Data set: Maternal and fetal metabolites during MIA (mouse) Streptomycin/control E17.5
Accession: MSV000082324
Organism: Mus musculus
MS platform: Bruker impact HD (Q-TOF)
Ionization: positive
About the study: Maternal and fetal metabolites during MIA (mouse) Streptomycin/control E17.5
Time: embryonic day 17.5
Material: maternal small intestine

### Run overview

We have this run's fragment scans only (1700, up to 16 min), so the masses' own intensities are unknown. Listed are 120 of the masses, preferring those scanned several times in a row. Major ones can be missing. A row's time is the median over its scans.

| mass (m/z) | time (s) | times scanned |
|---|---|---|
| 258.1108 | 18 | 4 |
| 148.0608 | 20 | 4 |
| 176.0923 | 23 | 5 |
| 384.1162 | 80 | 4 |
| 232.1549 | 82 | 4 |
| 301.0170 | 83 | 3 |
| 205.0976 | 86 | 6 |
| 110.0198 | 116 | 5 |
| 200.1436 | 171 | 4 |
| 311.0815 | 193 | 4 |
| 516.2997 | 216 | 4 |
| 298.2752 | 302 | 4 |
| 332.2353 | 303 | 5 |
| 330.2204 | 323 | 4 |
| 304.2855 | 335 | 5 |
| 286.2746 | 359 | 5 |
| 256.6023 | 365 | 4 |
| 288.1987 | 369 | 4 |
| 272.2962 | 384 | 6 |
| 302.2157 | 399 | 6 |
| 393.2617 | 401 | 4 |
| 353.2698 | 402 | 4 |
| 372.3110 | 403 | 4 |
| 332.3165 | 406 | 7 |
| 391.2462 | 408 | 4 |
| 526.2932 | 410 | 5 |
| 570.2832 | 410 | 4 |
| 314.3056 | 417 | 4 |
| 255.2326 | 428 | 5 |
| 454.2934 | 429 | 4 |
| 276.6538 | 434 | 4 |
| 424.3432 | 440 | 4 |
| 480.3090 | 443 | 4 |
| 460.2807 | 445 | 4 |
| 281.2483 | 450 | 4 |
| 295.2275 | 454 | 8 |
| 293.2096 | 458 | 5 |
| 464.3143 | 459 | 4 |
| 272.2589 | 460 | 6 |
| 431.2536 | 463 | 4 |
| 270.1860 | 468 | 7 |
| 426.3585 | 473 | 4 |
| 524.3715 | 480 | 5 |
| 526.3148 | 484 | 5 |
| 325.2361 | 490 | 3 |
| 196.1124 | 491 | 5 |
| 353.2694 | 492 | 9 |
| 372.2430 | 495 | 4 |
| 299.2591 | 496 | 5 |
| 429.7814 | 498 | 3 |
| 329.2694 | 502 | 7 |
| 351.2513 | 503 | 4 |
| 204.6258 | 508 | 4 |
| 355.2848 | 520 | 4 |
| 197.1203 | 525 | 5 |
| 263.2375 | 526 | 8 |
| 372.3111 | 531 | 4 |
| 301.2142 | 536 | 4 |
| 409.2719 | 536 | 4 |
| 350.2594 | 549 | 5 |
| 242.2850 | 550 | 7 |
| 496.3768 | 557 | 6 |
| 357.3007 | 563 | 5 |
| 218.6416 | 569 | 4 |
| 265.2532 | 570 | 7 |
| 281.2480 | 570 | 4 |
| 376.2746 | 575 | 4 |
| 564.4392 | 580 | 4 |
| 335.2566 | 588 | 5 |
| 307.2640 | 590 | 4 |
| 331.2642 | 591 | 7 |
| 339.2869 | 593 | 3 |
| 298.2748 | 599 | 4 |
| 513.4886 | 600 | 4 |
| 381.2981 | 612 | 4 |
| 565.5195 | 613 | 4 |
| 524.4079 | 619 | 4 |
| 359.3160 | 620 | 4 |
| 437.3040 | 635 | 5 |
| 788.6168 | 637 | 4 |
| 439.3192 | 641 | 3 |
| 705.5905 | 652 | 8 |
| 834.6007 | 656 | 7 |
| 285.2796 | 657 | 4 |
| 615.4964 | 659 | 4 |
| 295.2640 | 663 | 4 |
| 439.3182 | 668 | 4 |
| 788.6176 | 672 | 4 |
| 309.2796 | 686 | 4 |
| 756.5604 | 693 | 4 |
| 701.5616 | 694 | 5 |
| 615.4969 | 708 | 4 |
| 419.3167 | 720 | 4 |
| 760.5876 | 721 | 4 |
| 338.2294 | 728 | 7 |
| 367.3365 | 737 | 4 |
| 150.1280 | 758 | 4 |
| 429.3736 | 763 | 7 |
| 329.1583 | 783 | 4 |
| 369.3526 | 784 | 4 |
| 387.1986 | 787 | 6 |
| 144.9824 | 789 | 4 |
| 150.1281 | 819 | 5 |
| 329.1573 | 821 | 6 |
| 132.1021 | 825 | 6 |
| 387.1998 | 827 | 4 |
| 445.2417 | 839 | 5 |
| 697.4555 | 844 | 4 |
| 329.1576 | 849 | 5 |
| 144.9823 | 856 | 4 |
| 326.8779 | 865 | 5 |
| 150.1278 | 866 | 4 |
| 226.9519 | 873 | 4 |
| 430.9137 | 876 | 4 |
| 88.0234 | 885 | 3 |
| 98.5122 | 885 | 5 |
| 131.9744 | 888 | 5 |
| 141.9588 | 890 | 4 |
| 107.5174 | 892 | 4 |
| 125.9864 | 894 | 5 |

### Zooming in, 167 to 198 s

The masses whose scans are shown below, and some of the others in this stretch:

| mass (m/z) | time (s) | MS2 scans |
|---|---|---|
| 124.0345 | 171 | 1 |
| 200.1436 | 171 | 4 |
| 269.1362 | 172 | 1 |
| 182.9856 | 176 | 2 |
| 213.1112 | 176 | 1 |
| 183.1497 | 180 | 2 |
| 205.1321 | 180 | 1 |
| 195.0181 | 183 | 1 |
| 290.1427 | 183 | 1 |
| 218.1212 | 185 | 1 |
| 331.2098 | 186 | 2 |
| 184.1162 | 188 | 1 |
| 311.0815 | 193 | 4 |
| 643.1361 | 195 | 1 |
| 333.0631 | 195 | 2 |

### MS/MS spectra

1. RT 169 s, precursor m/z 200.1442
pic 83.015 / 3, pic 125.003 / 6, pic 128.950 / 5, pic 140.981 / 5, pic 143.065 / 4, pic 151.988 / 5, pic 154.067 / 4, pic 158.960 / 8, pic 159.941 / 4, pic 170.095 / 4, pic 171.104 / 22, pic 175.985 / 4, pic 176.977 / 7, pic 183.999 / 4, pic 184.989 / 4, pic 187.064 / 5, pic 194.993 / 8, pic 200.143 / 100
Ion formula probably C14H18N+. This scan alone may not settle the call.

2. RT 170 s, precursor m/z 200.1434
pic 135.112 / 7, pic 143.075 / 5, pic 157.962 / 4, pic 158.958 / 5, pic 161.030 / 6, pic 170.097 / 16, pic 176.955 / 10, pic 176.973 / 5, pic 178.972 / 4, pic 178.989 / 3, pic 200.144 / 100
Ion formula probably C14H18N+.

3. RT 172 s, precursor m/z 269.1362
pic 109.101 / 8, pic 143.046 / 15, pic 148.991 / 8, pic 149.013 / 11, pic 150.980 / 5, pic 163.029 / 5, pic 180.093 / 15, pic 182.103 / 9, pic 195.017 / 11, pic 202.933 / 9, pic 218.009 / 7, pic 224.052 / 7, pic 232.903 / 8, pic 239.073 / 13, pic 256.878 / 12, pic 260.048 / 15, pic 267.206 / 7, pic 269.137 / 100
Composition C12H22NaO5+; not identified further. This ion alone may not settle the call.

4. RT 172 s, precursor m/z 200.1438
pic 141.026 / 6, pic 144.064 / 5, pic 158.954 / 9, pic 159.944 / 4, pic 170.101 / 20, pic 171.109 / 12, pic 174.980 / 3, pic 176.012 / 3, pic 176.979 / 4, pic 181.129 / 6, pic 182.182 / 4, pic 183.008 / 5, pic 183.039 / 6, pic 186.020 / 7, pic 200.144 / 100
Ion formula probably C14H18N+. This scan alone may not settle the call.

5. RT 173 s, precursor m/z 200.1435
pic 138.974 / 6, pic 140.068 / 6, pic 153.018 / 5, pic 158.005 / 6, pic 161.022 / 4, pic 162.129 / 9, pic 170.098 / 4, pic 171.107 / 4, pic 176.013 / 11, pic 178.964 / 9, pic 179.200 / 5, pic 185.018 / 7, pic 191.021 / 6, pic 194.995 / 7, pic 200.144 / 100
Ion formula probably C14H18N+. This scan alone may not settle the call.

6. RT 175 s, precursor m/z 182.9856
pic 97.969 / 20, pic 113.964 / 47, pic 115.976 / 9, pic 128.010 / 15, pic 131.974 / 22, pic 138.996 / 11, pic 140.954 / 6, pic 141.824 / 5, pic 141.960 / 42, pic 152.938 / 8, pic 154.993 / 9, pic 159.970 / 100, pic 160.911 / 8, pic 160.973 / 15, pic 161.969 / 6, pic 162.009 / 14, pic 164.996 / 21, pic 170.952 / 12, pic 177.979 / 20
Reads as inorganic or metal-containing ion.

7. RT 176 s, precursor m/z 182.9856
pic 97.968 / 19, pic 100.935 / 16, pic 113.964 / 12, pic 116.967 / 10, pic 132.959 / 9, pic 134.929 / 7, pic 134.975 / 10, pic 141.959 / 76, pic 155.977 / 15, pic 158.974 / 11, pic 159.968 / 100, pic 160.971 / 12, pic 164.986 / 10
Reads as inorganic or metal-containing ion.

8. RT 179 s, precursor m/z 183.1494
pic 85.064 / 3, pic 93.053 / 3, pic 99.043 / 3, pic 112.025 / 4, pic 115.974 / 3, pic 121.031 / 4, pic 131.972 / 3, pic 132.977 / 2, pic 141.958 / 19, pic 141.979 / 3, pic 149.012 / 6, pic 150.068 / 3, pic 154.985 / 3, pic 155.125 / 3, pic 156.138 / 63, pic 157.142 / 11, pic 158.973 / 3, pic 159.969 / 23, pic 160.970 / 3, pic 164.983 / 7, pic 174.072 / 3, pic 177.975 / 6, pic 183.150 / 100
C10H19N2O+; most likely C10H18N2O as [M+H]+. No structure assigned. This scan alone may not settle the call.
Fragment ions:
183.150 C10H19N2O+ (precursor)
156.138 C9H18NO+ (loss of HCN)
85.064 C5H9O+ (loss of C5H10N2)

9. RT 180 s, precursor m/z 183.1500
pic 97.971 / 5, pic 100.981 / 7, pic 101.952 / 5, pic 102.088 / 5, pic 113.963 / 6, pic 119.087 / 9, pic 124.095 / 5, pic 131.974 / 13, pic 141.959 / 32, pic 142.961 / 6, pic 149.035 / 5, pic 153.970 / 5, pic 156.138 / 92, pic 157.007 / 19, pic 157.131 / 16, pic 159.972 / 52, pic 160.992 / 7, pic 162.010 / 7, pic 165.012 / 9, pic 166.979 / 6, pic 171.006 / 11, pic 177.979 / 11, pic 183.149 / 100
Composition C10H19N2O+; not identified further. This scan alone may not settle the call.

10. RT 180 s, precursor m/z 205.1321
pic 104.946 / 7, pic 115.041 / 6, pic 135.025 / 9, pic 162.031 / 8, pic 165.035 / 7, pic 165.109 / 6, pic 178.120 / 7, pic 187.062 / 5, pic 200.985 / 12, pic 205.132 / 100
Comes out with scan 8, and the two masses fit one molecule, C10H18N2O, as [M+H]+ there and [M+Na]+ here. So this ion is probably C10H18N2NaO+.

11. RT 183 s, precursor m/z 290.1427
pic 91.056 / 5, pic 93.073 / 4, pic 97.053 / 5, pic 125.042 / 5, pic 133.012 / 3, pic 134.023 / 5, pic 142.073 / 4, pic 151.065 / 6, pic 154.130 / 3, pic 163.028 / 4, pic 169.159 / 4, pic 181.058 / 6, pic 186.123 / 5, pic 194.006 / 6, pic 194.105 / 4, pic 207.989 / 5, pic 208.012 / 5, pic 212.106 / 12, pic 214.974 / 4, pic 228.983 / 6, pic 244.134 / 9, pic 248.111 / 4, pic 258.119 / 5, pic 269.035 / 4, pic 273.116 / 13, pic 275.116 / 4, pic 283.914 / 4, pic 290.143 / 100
Precursor loses NH3 to 273.116. Fragments with one fitting formula: 169.159 C11H21O+.

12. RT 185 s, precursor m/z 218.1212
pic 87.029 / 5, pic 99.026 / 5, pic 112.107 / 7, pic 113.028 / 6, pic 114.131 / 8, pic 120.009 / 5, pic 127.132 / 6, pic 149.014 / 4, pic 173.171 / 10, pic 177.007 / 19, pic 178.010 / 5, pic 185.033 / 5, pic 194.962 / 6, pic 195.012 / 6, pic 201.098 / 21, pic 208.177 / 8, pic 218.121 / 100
Ion formula probably C10H20NO2S+. The call may need more than this one scan.

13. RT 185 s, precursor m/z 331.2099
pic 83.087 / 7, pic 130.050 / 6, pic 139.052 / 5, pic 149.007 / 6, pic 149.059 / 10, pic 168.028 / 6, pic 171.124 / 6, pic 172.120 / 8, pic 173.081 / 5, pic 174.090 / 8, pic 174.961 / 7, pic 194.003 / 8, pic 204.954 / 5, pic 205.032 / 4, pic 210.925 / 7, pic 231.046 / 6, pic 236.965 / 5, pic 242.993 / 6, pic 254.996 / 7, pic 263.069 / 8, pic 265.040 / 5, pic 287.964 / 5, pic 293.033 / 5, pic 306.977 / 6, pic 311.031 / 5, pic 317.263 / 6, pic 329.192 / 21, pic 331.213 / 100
Fragments with one fitting formula: 171.124 C7H15N4O+, 130.050 C5H8NO3+.

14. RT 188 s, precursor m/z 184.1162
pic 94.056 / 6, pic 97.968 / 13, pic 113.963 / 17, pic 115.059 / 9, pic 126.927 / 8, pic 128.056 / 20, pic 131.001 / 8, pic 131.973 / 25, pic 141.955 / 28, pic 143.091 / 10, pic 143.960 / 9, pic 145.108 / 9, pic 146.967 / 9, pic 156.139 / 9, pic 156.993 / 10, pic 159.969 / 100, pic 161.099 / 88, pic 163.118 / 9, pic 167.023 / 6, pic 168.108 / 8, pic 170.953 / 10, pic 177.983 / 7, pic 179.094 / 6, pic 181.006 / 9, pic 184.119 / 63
Fragments with one fitting formula: 145.108 C5H13N4O+.

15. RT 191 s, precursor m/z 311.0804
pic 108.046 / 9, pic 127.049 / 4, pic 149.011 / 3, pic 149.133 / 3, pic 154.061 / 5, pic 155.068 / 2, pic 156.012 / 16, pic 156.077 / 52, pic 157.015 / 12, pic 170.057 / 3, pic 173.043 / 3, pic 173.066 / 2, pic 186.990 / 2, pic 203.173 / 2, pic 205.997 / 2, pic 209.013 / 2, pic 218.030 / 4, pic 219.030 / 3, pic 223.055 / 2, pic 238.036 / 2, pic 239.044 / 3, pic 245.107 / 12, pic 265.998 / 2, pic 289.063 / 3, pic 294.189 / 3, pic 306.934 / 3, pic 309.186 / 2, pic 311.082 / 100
[M+H]+ of C12H14N4O4S; best candidate, uncertain: Sulfadoxine, COc1ncnc(NS(=O)(=O)c2ccc(N)cc2)c1OC. Likely class: Benzene and substituted derivatives.
Structure candidates for C12H14N4O4S [M+H]+, most likely first:
Sulfadoxine, COc1ncnc(NS(=O)(=O)c2ccc(N)cc2)c1OC: 0.56
Sulfadimethoxine, COc1cc(NS(=O)(=O)c2ccc(N)cc2)nc(OC)n1: 0.29
sulphamoprine, COc1cc(OC)nc(NS(=O)(=O)c2ccc(N)cc2)n1: 0.05
something else: 0.10
Fragment ions:
311.082 C12H15N4O4S+ (precursor)
209.013 C7H5N4O2S+
173.066 C5H9N4O3+
170.057 C6H8N3O3+
156.077 C6H10N3O2+
156.012 C6H6NO2S+
154.061 C6H8N3O2+
127.049 C5H7N2O2+

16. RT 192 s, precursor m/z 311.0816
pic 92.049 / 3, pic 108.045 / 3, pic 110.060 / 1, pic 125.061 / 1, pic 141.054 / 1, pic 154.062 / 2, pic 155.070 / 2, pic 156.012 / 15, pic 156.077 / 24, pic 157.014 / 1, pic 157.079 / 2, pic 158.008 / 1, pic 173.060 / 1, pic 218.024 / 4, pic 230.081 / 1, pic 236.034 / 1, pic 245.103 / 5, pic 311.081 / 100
Level 2: Sulfadimethoxine | C12H14N4O4S | [M+H]+ | COc1cc(NS(=O)(=O)c2ccc(N)cc2)nc(OC)n1 The isomer Sulfadoxine (COc1ncnc(NS(=O)(=O)c2ccc(N)cc2)c1OC) fits about as well. Belongs to Benzenoids / Benzene and substituted derivatives.
Fragment ions:
311.081 C12H15N4O4S+ (precursor)
245.103 C12H13N4O2+ (loss of H2O2S)
218.024 C6H8N3O4S+ (loss of C6H7N)
156.077 C6H10N3O2+
156.012 C6H6NO2S+
155.070 C8H11O3+
154.062 C6H8N3O2+
110.060 C6H8NO+
108.045 C6H6NO+
92.049 C6H6N+

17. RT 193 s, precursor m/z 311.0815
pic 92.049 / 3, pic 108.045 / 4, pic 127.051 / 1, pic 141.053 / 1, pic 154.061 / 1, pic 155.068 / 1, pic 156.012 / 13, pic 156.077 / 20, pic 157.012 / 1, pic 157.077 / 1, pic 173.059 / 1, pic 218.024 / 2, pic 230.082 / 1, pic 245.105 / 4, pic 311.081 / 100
Sulfadimethoxine, C12H14N4O4S, [M+H]+, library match (level 2). SMILES COc1cc(NS(=O)(=O)c2ccc(N)cc2)nc(OC)n1 The spectrum does not separate it from Sulfadoxine (COc1ncnc(NS(=O)(=O)c2ccc(N)cc2)c1OC). Compound class: Benzenoids / Benzene and substituted derivatives.
Fragment ions:
311.081 C12H15N4O4S+ (precursor)
156.077 C6H10N3O2+
156.012 C6H6NO2S+
154.061 C6H8N3O2+
127.051 C5H7N2O2+
108.045 C6H6NO+
92.049 C6H6N+

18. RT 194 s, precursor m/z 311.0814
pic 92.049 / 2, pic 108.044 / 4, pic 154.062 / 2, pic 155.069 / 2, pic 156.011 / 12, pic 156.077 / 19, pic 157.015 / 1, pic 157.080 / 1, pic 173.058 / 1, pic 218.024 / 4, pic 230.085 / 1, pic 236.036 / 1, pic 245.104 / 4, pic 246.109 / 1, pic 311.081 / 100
Putatively Sulfadimethoxine (C12H14N4O4S, [M+H]+): COc1cc(NS(=O)(=O)c2ccc(N)cc2)nc(OC)n1 The isomer Sulfadoxine (COc1ncnc(NS(=O)(=O)c2ccc(N)cc2)c1OC) fits about as well. Belongs to Benzenoids > Benzene and substituted derivatives.
Fragment ions:
311.081 C12H15N4O4S+ (precursor)
245.104 C12H13N4O2+ (loss of H2O2S)
218.024 C6H8N3O4S+ (loss of C6H7N)
156.077 C6H10N3O2+
156.011 C6H6NO2S+
108.044 C6H6NO+
92.049 C6H6N+

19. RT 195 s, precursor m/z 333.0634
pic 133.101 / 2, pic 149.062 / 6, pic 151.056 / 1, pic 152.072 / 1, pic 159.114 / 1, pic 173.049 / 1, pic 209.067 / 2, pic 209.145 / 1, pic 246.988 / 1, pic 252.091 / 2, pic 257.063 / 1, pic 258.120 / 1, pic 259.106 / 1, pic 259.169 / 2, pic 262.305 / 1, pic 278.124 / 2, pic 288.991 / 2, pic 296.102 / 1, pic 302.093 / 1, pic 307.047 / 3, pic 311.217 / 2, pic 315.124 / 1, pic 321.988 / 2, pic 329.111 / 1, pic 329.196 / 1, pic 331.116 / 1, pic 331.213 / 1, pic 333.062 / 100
Elutes with scan 16, and together they fit one molecule, C12H14N4O4S, as [M+H]+ there and [M+Na]+ here. That would make the ion C12H14N4NaO4S+.

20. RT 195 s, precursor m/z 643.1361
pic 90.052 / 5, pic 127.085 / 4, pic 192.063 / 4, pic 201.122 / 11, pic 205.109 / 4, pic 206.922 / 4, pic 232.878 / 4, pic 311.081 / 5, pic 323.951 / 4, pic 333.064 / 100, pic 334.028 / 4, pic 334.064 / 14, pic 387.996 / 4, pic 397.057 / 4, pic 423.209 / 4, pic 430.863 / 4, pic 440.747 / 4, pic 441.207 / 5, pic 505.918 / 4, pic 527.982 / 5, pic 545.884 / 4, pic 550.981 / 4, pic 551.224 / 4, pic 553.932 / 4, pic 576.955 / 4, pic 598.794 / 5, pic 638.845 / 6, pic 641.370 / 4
Appears at about the same time as scan 16, and together they fit one molecule, C12H14N4O4S, as [M+H]+ there and [2M+Na]+ here. Likely Sulfadimethoxine, COc1cc(NS(=O)(=O)c2ccc(N)cc2)nc(OC)n1 (C12H14N4O4S, [2M+Na]+). Likely class: Benzene and substituted derivatives. This ion alone may not settle the call.
Fragment ions:
127.085 C4H12N2NaO+

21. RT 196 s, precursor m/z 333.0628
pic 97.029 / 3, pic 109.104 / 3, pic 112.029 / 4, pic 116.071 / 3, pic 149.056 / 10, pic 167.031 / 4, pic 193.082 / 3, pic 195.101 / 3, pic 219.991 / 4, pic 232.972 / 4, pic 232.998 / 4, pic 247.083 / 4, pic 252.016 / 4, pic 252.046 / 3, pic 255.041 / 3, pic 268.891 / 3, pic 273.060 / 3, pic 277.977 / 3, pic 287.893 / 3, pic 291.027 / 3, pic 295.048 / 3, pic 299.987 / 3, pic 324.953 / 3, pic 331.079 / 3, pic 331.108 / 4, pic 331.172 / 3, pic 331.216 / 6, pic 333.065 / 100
Comes out with scan 16, and together they fit one molecule, C12H14N4O4S, as [M+H]+ there and [M+Na]+ here. The ion is then C12H14N4NaO4S+.

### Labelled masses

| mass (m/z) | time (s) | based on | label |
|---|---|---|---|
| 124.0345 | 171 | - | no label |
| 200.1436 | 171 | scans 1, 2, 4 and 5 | tentatively C14H18N+ |
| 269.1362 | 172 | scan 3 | probably C12H22NaO5+ |
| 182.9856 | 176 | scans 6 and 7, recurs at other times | probably an inorganic or metal-containing ion (perhaps background, or a peak's tail) |
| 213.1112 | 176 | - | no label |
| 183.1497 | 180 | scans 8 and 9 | probably C10H18N2O [M+H]+ |
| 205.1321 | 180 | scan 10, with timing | probably [M+Na]+ of the molecule that gives 183.1497 (C10H18N2O) |
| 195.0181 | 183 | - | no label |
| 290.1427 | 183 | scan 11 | no label |
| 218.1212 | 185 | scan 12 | tentatively C10H20NO2S+ |
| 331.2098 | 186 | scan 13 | no label |
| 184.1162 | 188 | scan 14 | no label |
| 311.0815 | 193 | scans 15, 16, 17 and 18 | putatively Sulfadimethoxine or an isomer, C12H14N4O4S [M+H]+, often an added standard |
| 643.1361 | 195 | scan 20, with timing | probably [2M+Na]+ of the molecule that gives 311.0815 (putatively Sulfadimethoxine or an isomer), often an added standard |
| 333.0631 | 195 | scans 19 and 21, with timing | probably [M+Na]+ of the molecule that gives 311.0815 (putatively Sulfadimethoxine or an isomer), often an added standard |

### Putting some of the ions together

- At 180 s, 2 masses probably come from one molecule, C10H18N2O: 183.1497 [M+H]+ and 205.1321 [M+Na]+.
- At 193 s, 3 masses probably come from one molecule, putatively Sulfadimethoxine or an isomer (C12H14N4O4S), often an added standard: 311.0815 [M+H]+, 333.0631 [M+Na]+ and 643.1361 [2M+Na]+.